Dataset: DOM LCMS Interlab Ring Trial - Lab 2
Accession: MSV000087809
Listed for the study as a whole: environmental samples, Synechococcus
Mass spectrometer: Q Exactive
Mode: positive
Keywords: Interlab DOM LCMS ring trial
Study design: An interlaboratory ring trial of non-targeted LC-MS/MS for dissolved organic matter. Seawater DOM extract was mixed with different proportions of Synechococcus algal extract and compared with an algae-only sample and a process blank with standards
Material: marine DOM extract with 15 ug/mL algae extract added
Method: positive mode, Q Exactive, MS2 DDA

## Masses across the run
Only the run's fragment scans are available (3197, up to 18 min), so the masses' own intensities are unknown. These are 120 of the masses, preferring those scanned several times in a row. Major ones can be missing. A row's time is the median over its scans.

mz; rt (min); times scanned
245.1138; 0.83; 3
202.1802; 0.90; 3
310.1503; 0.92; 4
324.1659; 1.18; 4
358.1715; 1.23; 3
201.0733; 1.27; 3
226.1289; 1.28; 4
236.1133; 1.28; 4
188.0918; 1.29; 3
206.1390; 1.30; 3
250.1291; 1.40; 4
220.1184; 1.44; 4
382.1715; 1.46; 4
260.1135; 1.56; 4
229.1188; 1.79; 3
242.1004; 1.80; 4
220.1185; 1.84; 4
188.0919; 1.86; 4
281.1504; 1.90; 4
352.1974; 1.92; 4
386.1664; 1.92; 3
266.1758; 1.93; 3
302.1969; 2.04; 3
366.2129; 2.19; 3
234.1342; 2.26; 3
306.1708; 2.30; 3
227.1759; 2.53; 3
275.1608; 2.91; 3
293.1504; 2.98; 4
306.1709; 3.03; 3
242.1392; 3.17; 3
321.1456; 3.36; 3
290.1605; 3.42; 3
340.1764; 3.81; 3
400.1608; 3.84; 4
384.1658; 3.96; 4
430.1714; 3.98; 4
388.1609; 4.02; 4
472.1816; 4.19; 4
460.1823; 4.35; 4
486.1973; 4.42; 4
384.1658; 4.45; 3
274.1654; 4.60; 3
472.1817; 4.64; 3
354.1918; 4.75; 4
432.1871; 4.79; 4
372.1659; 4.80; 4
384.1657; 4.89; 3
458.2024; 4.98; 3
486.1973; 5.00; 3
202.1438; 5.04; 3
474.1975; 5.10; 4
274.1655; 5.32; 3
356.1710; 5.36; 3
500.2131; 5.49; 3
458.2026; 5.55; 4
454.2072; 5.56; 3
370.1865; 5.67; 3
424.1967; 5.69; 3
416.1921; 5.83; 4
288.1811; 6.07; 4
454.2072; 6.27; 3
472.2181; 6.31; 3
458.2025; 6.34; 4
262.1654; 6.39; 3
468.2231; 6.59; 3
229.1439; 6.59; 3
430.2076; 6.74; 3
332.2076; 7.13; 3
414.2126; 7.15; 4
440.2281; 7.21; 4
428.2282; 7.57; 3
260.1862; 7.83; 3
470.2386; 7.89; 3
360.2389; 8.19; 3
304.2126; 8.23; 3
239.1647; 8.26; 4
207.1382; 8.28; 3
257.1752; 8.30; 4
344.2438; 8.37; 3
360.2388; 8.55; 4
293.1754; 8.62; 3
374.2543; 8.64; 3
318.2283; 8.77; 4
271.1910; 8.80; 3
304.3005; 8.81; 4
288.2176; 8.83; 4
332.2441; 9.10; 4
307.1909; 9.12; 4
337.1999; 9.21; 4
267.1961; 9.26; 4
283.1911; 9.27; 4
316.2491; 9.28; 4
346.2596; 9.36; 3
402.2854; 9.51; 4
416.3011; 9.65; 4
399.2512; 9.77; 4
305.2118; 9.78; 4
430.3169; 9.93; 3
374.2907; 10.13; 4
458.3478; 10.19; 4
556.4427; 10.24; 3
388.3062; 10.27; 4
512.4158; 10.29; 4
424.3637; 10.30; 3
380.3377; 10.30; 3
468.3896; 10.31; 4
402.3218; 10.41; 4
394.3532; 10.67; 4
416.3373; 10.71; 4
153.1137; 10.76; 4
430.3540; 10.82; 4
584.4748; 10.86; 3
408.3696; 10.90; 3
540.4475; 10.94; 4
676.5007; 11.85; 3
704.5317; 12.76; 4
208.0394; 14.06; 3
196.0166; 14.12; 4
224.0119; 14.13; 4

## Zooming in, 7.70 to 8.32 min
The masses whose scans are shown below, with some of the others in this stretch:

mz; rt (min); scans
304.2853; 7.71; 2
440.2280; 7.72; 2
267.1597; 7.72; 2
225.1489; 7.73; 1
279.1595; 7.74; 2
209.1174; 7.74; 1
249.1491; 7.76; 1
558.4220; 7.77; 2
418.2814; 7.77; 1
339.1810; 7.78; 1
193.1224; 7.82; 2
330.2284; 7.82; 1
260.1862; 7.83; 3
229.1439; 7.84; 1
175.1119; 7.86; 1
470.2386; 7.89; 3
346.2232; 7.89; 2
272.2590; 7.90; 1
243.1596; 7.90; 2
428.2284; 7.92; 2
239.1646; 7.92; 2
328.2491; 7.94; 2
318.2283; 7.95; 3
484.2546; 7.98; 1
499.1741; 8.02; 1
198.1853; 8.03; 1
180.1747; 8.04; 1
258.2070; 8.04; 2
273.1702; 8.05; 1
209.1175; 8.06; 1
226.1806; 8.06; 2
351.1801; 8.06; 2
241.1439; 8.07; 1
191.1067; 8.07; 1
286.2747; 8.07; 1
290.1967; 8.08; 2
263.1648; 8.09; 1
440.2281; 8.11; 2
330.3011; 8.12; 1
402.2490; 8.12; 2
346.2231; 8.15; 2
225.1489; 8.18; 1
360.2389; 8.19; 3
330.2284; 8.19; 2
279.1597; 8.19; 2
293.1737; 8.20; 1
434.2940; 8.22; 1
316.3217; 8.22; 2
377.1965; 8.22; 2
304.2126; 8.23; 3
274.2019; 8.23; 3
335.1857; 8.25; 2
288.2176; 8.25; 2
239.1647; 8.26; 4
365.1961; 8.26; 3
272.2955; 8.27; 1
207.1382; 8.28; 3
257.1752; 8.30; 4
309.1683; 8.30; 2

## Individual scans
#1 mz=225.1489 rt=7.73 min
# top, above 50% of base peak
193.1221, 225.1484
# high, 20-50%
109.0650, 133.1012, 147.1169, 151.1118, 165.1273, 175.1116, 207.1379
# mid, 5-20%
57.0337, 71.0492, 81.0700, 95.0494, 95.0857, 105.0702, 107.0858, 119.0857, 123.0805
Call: Ion formula C13H21O3+; adduct and structure open.
Peak assignments: 225.1484 precursor; 207.1379 C13H19O2+ loss of H2O; 193.1221 C12H17O2+ loss of CH4O; 175.1116 C12H15O+; 165.1273 C11H17O+ loss of C2H4O2; 151.1118 C10H15O+ loss of C3H6O2; 147.1169 C11H15+ loss of C2H6O3; 133.1012 C10H13+ loss of C3H8O3; 119.0857 C9H11+ loss of C4H10O3; 109.0650 C7H9O+ loss of C6H12O2; 107.0858 C8H11+ loss of C5H10O3; 105.0702 C8H9+ loss of C5H12O3; 95.0857 C7H11+ loss of C6H10O3; 95.0494 C6H7O+ loss of C7H14O2; 81.0700 C6H9+ loss of C7H12O3; 71.0492 C4H7O+ loss of C9H14O2; 57.0337 C3H5O+ loss of C10H16O2

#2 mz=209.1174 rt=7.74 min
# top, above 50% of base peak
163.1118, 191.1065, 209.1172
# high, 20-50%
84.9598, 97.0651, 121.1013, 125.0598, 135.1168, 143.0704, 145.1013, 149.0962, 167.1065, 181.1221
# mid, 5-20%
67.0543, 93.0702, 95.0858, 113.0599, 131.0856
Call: Ion formula C12H17O3+; adduct and structure open.
Peak assignments: 209.1172 precursor; 191.1065 C12H15O2+ loss of H2O; 181.1221 C11H17O2+ loss of CO; 167.1065 C10H15O2+ loss of C2H2O; 163.1118 C11H15O+ loss of CH2O2; 149.0962 C10H13O+ loss of C2H4O2; 145.1013 C11H13+ loss of CH2O2 + H2O; 143.0704 C7H11O3+ loss of C5H6; 135.1168 C10H15+ loss of C2H2O3; 131.0856 C10H11+ loss of C2H6O3; 125.0598 C7H9O2+ loss of C5H8O; 113.0599 C6H9O2+ loss of C6H8O; 97.0651 C6H9O+ loss of C6H8O2; 95.0858 C7H11+ loss of C5H6O3; 93.0702 C7H9+ loss of C5H8O3; 67.0543 C5H7+ loss of C7H10O3

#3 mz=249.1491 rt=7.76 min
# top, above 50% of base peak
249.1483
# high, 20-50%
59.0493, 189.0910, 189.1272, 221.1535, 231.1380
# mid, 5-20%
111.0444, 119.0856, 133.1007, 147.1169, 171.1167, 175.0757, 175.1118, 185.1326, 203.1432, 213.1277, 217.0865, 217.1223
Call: Ion formula C15H21O3+; adduct and structure open.
Peak assignments: 249.1483 precursor; 231.1380 C15H19O2+ loss of H2O; 221.1535 C14H21O2+ loss of CO; 217.1223 C14H17O2+ loss of CH4O; 213.1277 C15H17O+ loss of 2 H2O; 203.1432 C14H19O+ loss of CH2O2; 189.1272 C13H17O+ loss of C2H4O2; 189.0910 C12H13O2+ loss of C3H8O; 185.1326 C14H17+ loss of CH2O2 + H2O; 175.1118 C12H15O+ loss of C3H6O2; 175.0757 C11H11O2+ loss of C4H10O; 171.1167 C13H15+ loss of C2H6O3; 147.1169 C11H15+ loss of C4H6O3; 133.1007 C10H13+ loss of C5H8O3; 119.0856 C9H11+ loss of C6H10O3; 111.0444 C6H7O2+ loss of C9H14O; 59.0493 C3H7O+ loss of C12H14O2

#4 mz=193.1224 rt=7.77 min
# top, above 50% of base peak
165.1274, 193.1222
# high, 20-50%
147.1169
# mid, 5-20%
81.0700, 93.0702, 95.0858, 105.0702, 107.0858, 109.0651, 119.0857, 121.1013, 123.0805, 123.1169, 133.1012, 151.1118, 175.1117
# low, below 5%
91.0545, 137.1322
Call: Ion formula C12H17O2+; adduct and structure open.
Peak assignments: 193.1222 precursor; 175.1117 C12H15O+ loss of H2O; 165.1274 C11H17O+ loss of CO; 151.1118 C10H15O+ loss of C2H2O; 147.1169 C11H15+ loss of CH2O2; 137.1322 C10H17+ loss of C2O2; 133.1012 C10H13+ loss of C2H4O2; 123.1169 C9H15+ loss of C3H2O2; 119.0857 C9H11+ loss of C3H6O2; 109.0651 C7H9O+ loss of C5H8O; 107.0858 C8H11+ loss of C4H6O2; 105.0702 C8H9+ loss of C4H8O2; 95.0858 C7H11+ loss of C5H6O2; 93.0702 C7H9+ loss of C5H8O2; 91.0545 C7H7+ loss of C5H10O2; 81.0700 C6H9+ loss of C6H8O2

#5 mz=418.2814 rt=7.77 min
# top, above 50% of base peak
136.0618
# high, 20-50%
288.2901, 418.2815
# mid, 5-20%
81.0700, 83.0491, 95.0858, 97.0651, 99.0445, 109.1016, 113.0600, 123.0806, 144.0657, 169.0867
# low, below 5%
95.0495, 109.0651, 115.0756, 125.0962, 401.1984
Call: Ion formula probably C22H36N5O3+. A better scan would help confirm this.
Peak assignments: 418.2815 precursor; 169.0867 C9H13O3+; 144.0657 C6H10NO3+; 136.0618 C5H6N5+; 125.0962 C8H13O+; 115.0756 C6H11O2+; 113.0600 C6H9O2+; 109.1016 C8H13+; 109.0651 C7H9O+; 99.0445 C5H7O2+; 97.0651 C6H9O+; 95.0858 C7H11+; 95.0495 C6H7O+; 83.0491 C5H7O+; 81.0700 C6H9+

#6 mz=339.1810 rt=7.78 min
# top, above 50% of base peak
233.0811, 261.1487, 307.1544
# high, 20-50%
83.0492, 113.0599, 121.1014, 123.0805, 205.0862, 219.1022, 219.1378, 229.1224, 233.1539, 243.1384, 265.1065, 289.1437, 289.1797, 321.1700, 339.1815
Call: Ion formula C18H27O6+; adduct and structure open.
Peak assignments: 339.1815 precursor; 321.1700 C18H25O5+ loss of H2O; 307.1544 C17H23O5+ loss of CH4O; 289.1437 C17H21O4+; 265.1065 C14H17O5+ loss of C4H10O; 261.1487 C16H21O3+ loss of C2H6O3; 243.1384 C16H19O2+; 233.1539 C15H21O2+ loss of C3H6O4; 229.1224 C15H17O2+; 219.1378 C14H19O2+ loss of C4H8O4; 219.1022 C13H15O3+ loss of C5H12O3; 205.0862 C12H13O3+ loss of C6H14O3; 113.0599 C6H9O2+; 83.0492 C5H7O+

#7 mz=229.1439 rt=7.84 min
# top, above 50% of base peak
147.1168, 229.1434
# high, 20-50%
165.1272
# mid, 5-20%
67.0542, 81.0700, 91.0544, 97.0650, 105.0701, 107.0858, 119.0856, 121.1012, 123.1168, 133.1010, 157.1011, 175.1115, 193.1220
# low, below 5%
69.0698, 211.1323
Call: [M+H]+ of FA 12:2;O2, C12H20O4; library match, given at the level the spectrum supports. The places of the oxygens and of any double bond are not determined. Belongs to fatty acid.
Peak assignments: 229.1434 precursor; 193.1220 C12H17O2+ loss of 2 H2O; 175.1115 C12H15O+ loss of 3 H2O; 165.1272 C11H17O+ loss of CH2O2 + H2O; 157.1011 C12H13+; 147.1168 C11H15+; 133.1010 C10H13+; 123.1168 C9H15+ loss of C3H6O4; 119.0856 C9H11+; 107.0858 C8H11+ loss of C4H10O4; 105.0701 C8H9+; 97.0650 C6H9O+ loss of C6H12O3; 91.0544 C7H7+; 81.0700 C6H9+ loss of C6H12O4; 69.0698 C5H9+ loss of C7H12O4; 67.0542 C5H7+ loss of C7H14O4

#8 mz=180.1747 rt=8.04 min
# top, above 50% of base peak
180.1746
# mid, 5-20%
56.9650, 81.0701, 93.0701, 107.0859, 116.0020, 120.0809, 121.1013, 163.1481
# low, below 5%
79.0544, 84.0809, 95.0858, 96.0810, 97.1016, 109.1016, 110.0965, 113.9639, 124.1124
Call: Ion formula C12H22N+; adduct and structure open. May be an in-source fragment.
Peak assignments: 180.1746 precursor; 163.1481 C12H19+ loss of NH3; 124.1124 C8H14N+ loss of C4H8; 110.0965 C7H12N+ loss of C5H10; 109.1016 C8H13+ loss of C4H9N; 107.0859 C8H11+ loss of C4H11N; 97.1016 C7H13+ loss of C5H9N; 96.0810 C6H10N+ loss of C6H12; 95.0858 C7H11+ loss of C5H11N; 93.0701 C7H9+ loss of C5H13N; 84.0809 C5H10N+ loss of C7H12; 81.0701 C6H9+ loss of C6H13N; 79.0544 C6H7+ loss of C6H15N

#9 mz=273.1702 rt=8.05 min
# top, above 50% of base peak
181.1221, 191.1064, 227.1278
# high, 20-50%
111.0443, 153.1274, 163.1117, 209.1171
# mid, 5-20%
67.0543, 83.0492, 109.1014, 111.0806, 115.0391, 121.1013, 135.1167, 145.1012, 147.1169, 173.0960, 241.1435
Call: Likely formula C14H24O5 ([M+H]+, ion C14H25O5+).
Peak assignments: 241.1435 C13H21O4+ loss of CH4O; 227.1278 C12H19O4+ loss of C2H6O; 209.1171 C12H17O3+; 191.1064 C12H15O2+; 181.1221 C11H17O2+ loss of C3H8O3; 173.0960 C12H13O+; 163.1117 C11H15O+; 153.1274 C10H17O+ loss of C4H8O4; 147.1169 C11H15+; 145.1012 C11H13+; 135.1167 C10H15+ loss of C4H10O5; 115.0391 C5H7O3+ loss of C9H18O2; 111.0806 C7H11O+ loss of C7H14O4; 111.0443 C6H7O2+ loss of C8H18O3; 109.1014 C8H13+ loss of C6H12O5; 83.0492 C5H7O+ loss of C9H18O4; 67.0543 C5H7+

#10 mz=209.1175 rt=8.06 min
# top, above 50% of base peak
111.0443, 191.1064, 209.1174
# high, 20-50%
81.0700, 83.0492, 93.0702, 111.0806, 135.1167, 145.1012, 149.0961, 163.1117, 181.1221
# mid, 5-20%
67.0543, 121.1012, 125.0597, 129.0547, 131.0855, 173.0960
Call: Ion formula C12H17O3+; adduct and structure open.
Peak assignments: 209.1174 precursor; 191.1064 C12H15O2+ loss of H2O; 181.1221 C11H17O2+ loss of CO; 173.0960 C12H13O+ loss of 2 H2O; 163.1117 C11H15O+ loss of CH2O2; 149.0961 C10H13O+ loss of C2H4O2; 145.1012 C11H13+ loss of CH2O2 + H2O; 135.1167 C10H15+ loss of C2H2O3; 131.0855 C10H11+ loss of C2H6O3; 129.0547 C6H9O3+ loss of C6H8; 125.0597 C7H9O2+ loss of C5H8O; 111.0806 C7H11O+ loss of C5H6O2; 111.0443 C6H7O2+ loss of C6H10O; 93.0702 C7H9+ loss of C5H8O3; 83.0492 C5H7O+ loss of C7H10O2; 81.0700 C6H9+ loss of C6H8O3; 67.0543 C5H7+ loss of C7H10O3

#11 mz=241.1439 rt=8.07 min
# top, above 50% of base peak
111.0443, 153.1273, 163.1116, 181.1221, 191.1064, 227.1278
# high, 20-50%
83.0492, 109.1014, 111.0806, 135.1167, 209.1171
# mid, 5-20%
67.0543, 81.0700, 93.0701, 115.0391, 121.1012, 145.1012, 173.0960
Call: Likely formula C13H20O4 ([M+H]+, ion C13H21O4+).
Peak assignments: 227.1278 C12H19O4+ loss of CH2; 209.1171 C12H17O3+ loss of CH4O; 191.1064 C12H15O2+; 181.1221 C11H17O2+ loss of C2H4O2; 173.0960 C12H13O+; 163.1116 C11H15O+ loss of C2H6O3; 153.1273 C10H17O+ loss of C3H4O3; 145.1012 C11H13+; 135.1167 C10H15+ loss of C3H6O4; 115.0391 C5H7O3+ loss of C8H14O; 111.0806 C7H11O+ loss of C6H10O3; 111.0443 C6H7O2+ loss of C7H14O2; 109.1014 C8H13+ loss of C5H8O4; 93.0701 C7H9+ loss of C6H12O4; 83.0492 C5H7O+ loss of C8H14O3; 81.0700 C6H9+ loss of C7H12O4; 67.0543 C5H7+ loss of C8H14O4
Candidates for C13H20O4 [M+H]+, with the chance of each: methyl 7-(3-hydroxy-5-oxocyclopenten-1-yl)heptanoate, COC(=O)CCCCCCC1=CC(O)CC1=O, p=9%; methyl 7-(2,5-dioxocyclopentyl)heptanoate, COC(=O)CCCCCCC1C(=O)CCC1=O, p=9%; methyl 7-(2-methyl-5-oxo-2H-furan-4-yl)heptanoate, COC(=O)CCCCCCC1=CC(C)OC1=O, p=4%; methyl 7-(4-hydroxy-5-oxocyclopenten-1-yl)heptanoate, COC(=O)CCCCCCC1=CCC(O)C1=O, p=4%; not listed, p=74%

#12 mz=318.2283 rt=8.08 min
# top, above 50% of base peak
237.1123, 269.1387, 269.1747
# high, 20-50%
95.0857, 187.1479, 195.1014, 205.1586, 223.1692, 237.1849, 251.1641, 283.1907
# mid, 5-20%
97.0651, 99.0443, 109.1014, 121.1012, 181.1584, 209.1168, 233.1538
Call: Likely formula C16H28O5 ([M+NH4]+, ion C16H32NO5+).
Peak assignments: 283.1907 C16H27O4+ loss of H2O + NH3; 269.1747 C15H25O4+; 251.1641 C15H23O3+; 237.1849 C15H25O2+; 233.1538 C15H21O2+; 223.1692 C14H23O2+; 205.1586 C14H21O+; 187.1479 C14H19+; 181.1584 C12H21O+ loss of C4H11NO4; 109.1014 C8H13+; 99.0443 C5H7O2+; 97.0651 C6H9O+; 95.0857 C7H11+

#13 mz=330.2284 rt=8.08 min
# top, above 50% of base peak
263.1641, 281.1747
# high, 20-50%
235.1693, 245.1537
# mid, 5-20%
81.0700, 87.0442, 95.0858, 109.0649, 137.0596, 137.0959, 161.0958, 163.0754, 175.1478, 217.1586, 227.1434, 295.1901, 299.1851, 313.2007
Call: Ion formula C17H32NO5+; adduct and structure open.
Peak assignments: 313.2007 C17H29O5+ loss of NH3; 299.1851 C16H27O5+ loss of CH5N; 295.1901 C17H27O4+ loss of H2O + NH3; 281.1747 C16H25O4+; 263.1641 C16H23O3+; 245.1537 C16H21O2+; 235.1693 C15H23O2+; 227.1434 C16H19O+; 217.1586 C15H21O+; 175.1478 C13H19+; 163.0754 C10H11O2+; 161.0958 C11H13O+; 137.0959 C9H13O+ loss of C8H19NO4; 137.0596 C8H9O2+; 109.0649 C7H9O+; 95.0858 C7H11+; 87.0442 C4H7O2+; 81.0700 C6H9+

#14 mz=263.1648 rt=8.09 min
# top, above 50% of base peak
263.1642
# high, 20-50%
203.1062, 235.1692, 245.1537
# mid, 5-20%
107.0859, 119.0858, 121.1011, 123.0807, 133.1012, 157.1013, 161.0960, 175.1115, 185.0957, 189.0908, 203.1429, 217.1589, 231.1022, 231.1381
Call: Ion formula C16H23O3+; adduct and structure open. May be an in-source fragment.
Peak assignments: 263.1642 precursor; 245.1537 C16H21O2+ loss of H2O; 235.1692 C15H23O2+ loss of CO; 231.1381 C15H19O2+ loss of CH4O; 217.1589 C15H21O+ loss of CH2O2; 203.1429 C14H19O+ loss of C2H4O2; 203.1062 C13H15O2+ loss of C3H8O; 189.0908 C12H13O2+ loss of C4H10O; 185.0957 C13H13O+; 175.1115 C12H15O+ loss of C4H8O2; 161.0960 C11H13O+ loss of C5H10O2; 157.1013 C12H13+ loss of C4H10O3; 133.1012 C10H13+ loss of C6H10O3; 119.0858 C9H11+ loss of C7H12O3; 107.0859 C8H11+ loss of C8H12O3

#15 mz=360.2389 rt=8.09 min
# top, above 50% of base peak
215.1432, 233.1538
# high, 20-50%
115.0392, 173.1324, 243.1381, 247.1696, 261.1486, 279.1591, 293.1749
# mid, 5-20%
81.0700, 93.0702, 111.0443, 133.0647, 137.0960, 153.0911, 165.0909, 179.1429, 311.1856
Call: Likely formula C18H30O6 ([M+NH4]+, ion C18H34NO6+).
Peak assignments: 311.1856 C17H27O5+; 293.1749 C17H25O4+; 279.1591 C16H23O4+; 261.1486 C16H21O3+; 247.1696 C16H23O2+; 243.1381 C16H19O2+; 233.1538 C15H21O2+; 215.1432 C15H19O+; 179.1429 C12H19O+ loss of C6H15NO5; 173.1324 C13H17+; 165.0909 C10H13O2+; 153.0911 C9H13O2+; 137.0960 C9H13O+; 133.0647 C9H9O+; 115.0392 C5H7O3+; 111.0443 C6H7O2+; 93.0702 C7H9+; 81.0700 C6H9+

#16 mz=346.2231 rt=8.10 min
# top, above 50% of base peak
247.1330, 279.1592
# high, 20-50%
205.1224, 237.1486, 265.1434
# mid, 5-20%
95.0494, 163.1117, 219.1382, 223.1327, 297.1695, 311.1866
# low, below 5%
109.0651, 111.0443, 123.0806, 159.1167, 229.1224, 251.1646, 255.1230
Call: Likely formula C17H28O6 ([M+NH4]+, ion C17H32NO6+).
Peak assignments: 311.1866 C17H27O5+ loss of H2O + NH3; 297.1695 C16H25O5+; 279.1592 C16H23O4+; 265.1434 C15H21O4+; 247.1330 C15H19O3+; 237.1486 C14H21O3+; 219.1382 C14H19O2+; 163.1117 C11H15O+; 95.0494 C6H7O+

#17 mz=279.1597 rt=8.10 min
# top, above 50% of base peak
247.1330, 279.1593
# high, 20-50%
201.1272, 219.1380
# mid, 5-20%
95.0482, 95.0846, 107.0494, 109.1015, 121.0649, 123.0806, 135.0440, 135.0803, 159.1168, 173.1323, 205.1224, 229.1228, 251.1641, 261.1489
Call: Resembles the [M+H]+ spectrum of a known compound (CC(C(=O)O)=C1CCC2(C)CCC(=O)C(C)C2C1=O, m/z 265.1434); the precursor differs by +CH2. Ion C16H23O4+, neutral C16H22O4. The formula is firmer than the structure.
Peak assignments: 279.1593 precursor; 261.1489 C16H21O3+ loss of H2O; 251.1641 C15H23O3+ loss of CO; 247.1330 C15H19O3+ loss of CH4O; 229.1228 C15H17O2+; 219.1380 C14H19O2+ loss of C2H4O2; 205.1224 C13H17O2+ loss of C3H6O2; 201.1272 C14H17O+ loss of C2H6O3; 173.1323 C13H17+ loss of C3H6O4; 159.1168 C12H15+ loss of C4H8O4; 135.0803 C9H11O+ loss of C7H12O3; 121.0649 C8H9O+ loss of C8H14O3; 109.1015 C8H13+ loss of C8H10O4

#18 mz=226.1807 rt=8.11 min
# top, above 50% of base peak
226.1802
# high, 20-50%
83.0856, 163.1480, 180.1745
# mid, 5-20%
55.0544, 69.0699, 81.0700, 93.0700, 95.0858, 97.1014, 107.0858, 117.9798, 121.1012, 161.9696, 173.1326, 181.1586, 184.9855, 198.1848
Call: Ion formula C13H24NO2+; adduct and structure open.
Peak assignments: 226.1802 precursor; 198.1848 C12H24NO+ loss of CO; 181.1586 C12H21O+ loss of CH3NO; 180.1745 C12H22N+ loss of CH2O2; 173.1326 C13H17+ loss of 2 H2O + NH3; 163.1480 C12H19+ loss of CH5NO2; 107.0858 C8H11+ loss of C5H13NO2; 97.1014 C7H13+ loss of C6H11NO2; 95.0858 C7H11+ loss of C6H13NO2; 93.0700 C7H9+ loss of C6H15NO2; 83.0856 C6H11+ loss of C7H13NO2; 81.0700 C6H9+ loss of C7H15NO2; 69.0699 C5H9+ loss of C8H15NO2; 55.0544 C4H7+ loss of C9H17NO2

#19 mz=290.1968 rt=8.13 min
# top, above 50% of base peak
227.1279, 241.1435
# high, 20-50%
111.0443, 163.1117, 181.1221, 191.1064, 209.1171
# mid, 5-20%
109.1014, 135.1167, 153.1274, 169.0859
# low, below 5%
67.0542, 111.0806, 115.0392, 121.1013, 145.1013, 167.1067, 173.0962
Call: Appears at about the same time as scan 9, and together they fit one molecule, C14H24O5, as [M+H]+ there and [M+NH4]+ here. So this ion is probably C14H28NO5+.
Peak assignments: 241.1435 C13H21O4+; 227.1279 C12H19O4+; 209.1171 C12H17O3+; 191.1064 C12H15O2+; 181.1221 C11H17O2+; 173.0962 C12H13O+; 163.1117 C11H15O+; 153.1274 C10H17O+ loss of C4H11NO4; 145.1013 C11H13+; 135.1167 C10H15+; 111.0443 C6H7O2+; 109.1014 C8H13+ loss of C6H15NO5

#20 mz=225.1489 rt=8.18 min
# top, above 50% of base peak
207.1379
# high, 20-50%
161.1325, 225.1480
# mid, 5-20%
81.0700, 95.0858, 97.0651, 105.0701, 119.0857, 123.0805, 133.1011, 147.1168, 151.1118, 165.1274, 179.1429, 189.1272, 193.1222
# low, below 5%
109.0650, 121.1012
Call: Ion formula C13H21O3+; adduct and structure open.
Peak assignments: 225.1480 precursor; 207.1379 C13H19O2+ loss of H2O; 193.1222 C12H17O2+ loss of CH4O; 189.1272 C13H17O+ loss of 2 H2O; 179.1429 C12H19O+ loss of CH2O2; 165.1274 C11H17O+ loss of C2H4O2; 161.1325 C12H17+ loss of CH2O2 + H2O; 151.1118 C10H15O+ loss of C3H6O2; 147.1168 C11H15+ loss of C2H6O3; 133.1011 C10H13+ loss of C3H8O3; 119.0857 C9H11+ loss of C4H10O3; 109.0650 C7H9O+ loss of C6H12O2; 105.0701 C8H9+ loss of C5H12O3; 97.0651 C6H9O+ loss of C7H12O2; 95.0858 C7H11+ loss of C6H10O3; 81.0700 C6H9+ loss of C7H12O3

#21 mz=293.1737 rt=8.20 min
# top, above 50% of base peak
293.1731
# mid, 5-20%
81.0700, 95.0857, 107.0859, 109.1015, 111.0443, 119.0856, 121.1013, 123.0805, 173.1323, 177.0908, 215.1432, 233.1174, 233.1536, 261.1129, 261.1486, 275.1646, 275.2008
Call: Low-mass fragments fit 173.1323 C13H17+, 119.0856 C9H11+, 111.0443 C6H7O2+, 109.1015 C8H13+, 107.0859 C8H11+, 95.0857 C7H11+, 81.0700 C6H9+. No formula scored well. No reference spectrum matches.

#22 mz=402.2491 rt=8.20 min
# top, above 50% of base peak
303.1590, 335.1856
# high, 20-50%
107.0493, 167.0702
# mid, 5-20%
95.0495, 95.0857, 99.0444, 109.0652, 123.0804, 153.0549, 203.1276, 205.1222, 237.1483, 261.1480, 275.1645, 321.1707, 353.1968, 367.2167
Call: Likely formula C20H32O7 ([M+NH4]+, ion C20H36NO7+).
Peak assignments: 353.1968 C19H29O6+; 335.1856 C19H27O5+; 321.1707 C18H25O5+; 303.1590 C18H23O4+; 275.1645 C17H23O3+; 237.1483 C14H21O3+ loss of C6H15NO4; 205.1222 C13H17O2+; 203.1276 C10H19O4+ loss of C10H17NO3; 167.0702 C9H11O3+; 153.0549 C8H9O3+; 109.0652 C7H9O+; 107.0493 C7H7O+; 99.0444 C5H7O2+; 95.0857 C7H11+; 95.0495 C6H7O+

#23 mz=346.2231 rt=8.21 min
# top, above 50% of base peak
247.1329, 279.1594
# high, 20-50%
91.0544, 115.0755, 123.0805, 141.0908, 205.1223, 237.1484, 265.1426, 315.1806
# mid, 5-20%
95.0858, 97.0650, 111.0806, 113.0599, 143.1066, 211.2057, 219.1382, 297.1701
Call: Likely formula C17H28O6 ([M+NH4]+, ion C17H32NO6+). A better scan would help confirm this.
Peak assignments: 315.1806 C16H27O6+ loss of CH5N; 297.1701 C16H25O5+; 279.1594 C16H23O4+; 265.1426 C15H21O4+; 247.1329 C15H19O3+; 237.1484 C14H21O3+; 219.1382 C14H19O2+; 211.2057 C14H27O+ loss of C3H5NO5; 143.1066 C8H15O2+; 141.0908 C8H13O2+; 115.0755 C6H11O2+; 113.0599 C6H9O2+; 111.0806 C7H11O+; 97.0650 C6H9O+; 95.0858 C7H11+; 91.0544 C7H7+

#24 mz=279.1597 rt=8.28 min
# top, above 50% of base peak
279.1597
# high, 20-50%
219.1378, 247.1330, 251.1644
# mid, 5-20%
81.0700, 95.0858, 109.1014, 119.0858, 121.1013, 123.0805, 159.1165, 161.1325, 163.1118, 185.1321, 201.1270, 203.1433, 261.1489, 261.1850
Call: Ion formula C16H23O4+; adduct and structure open.
Peak assignments: 279.1597 precursor; 261.1489 C16H21O3+ loss of H2O; 251.1644 C15H23O3+ loss of CO; 247.1330 C15H19O3+ loss of CH4O; 219.1378 C14H19O2+ loss of C2H4O2; 203.1433 C14H19O+ loss of C2H4O3; 201.1270 C14H17O+ loss of C2H6O3; 185.1321 C14H17+ loss of C2H6O4; 163.1118 C11H15O+ loss of C5H8O3; 161.1325 C12H17+ loss of C4H6O4; 159.1165 C12H15+ loss of C4H8O4; 119.0858 C9H11+ loss of C7H12O4; 109.1014 C8H13+ loss of C8H10O4; 95.0858 C7H11+ loss of C9H12O4; 81.0700 C6H9+ loss of C10H14O4

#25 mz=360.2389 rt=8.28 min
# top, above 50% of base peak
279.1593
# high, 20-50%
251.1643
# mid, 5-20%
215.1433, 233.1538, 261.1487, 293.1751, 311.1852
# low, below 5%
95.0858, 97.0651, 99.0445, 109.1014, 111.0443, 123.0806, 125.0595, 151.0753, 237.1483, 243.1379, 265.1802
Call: Likely formula C18H30O6 ([M+NH4]+, ion C18H34NO6+).
Peak assignments: 311.1852 C17H27O5+; 293.1751 C17H25O4+; 279.1593 C16H23O4+; 261.1487 C16H21O3+; 251.1643 C15H23O3+; 243.1379 C16H19O2+; 233.1538 C15H21O2+; 215.1433 C15H19O+

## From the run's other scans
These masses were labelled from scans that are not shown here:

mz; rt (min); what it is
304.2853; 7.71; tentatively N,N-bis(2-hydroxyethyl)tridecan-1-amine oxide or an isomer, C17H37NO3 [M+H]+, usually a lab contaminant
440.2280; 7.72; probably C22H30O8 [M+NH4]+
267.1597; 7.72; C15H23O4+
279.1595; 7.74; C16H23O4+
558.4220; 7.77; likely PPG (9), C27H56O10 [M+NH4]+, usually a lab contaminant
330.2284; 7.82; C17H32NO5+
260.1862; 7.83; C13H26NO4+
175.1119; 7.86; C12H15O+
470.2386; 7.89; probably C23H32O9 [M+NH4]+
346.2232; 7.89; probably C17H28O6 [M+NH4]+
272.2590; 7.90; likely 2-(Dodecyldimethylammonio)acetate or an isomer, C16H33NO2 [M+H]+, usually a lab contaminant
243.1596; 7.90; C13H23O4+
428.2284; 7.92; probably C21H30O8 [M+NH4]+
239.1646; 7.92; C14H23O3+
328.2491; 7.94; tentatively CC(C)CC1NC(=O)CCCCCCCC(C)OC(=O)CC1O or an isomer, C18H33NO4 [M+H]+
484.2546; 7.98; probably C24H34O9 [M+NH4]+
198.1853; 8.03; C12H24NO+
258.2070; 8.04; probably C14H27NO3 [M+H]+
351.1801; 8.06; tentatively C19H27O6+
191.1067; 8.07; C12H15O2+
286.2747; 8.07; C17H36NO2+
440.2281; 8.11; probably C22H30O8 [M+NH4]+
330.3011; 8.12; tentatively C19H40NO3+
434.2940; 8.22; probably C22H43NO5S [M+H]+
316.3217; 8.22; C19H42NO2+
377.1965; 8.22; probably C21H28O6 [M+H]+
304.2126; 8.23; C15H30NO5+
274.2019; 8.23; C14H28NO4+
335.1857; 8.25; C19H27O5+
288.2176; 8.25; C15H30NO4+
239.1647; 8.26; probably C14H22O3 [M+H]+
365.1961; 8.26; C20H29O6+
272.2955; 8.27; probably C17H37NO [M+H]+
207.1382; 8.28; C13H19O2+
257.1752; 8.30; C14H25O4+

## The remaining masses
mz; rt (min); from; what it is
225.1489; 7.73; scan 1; C13H21O3+
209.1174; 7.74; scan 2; C12H17O3+
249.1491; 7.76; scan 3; C15H21O3+
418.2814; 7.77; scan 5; tentatively C22H36N5O3+
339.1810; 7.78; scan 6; C18H27O6+
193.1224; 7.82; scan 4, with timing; probably [M+H-2H2O]+ of the molecule that gives 229.1439 (putatively FA 12:2;O2)
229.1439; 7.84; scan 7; putatively FA 12:2;O2, C12H20O4 [M+H]+
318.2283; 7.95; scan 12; probably C16H28O5 [M+NH4]+
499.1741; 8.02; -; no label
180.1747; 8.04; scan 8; C12H22N+
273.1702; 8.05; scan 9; probably C14H24O5 [M+H]+
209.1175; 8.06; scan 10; C12H17O3+
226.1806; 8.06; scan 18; C13H24NO2+
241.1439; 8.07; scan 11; probably C13H20O4 [M+H]+
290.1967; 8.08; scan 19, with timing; probably [M+NH4]+ of the molecule that gives 273.1702 (C14H24O5)
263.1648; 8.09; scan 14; C16H23O3+
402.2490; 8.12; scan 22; probably C20H32O7 [M+NH4]+
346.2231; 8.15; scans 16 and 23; probably C17H28O6 [M+NH4]+
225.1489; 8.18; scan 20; C13H21O3+
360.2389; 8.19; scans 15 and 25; probably C18H30O6 [M+NH4]+
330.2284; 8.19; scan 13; C17H32NO5+
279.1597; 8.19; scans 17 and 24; probably C16H22O4 [M+H]+
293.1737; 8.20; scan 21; no label
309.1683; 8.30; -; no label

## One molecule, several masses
- At 7.84 min, 2 masses probably come from one molecule, putatively FA 12:2;O2 (C12H20O4): 229.1439 [M+H]+ and 193.1224 [M+H-2H2O]+.
- At 8.05 min, 2 masses probably come from one molecule, C14H24O5: 273.1702 [M+H]+ and 290.1967 [M+NH4]+.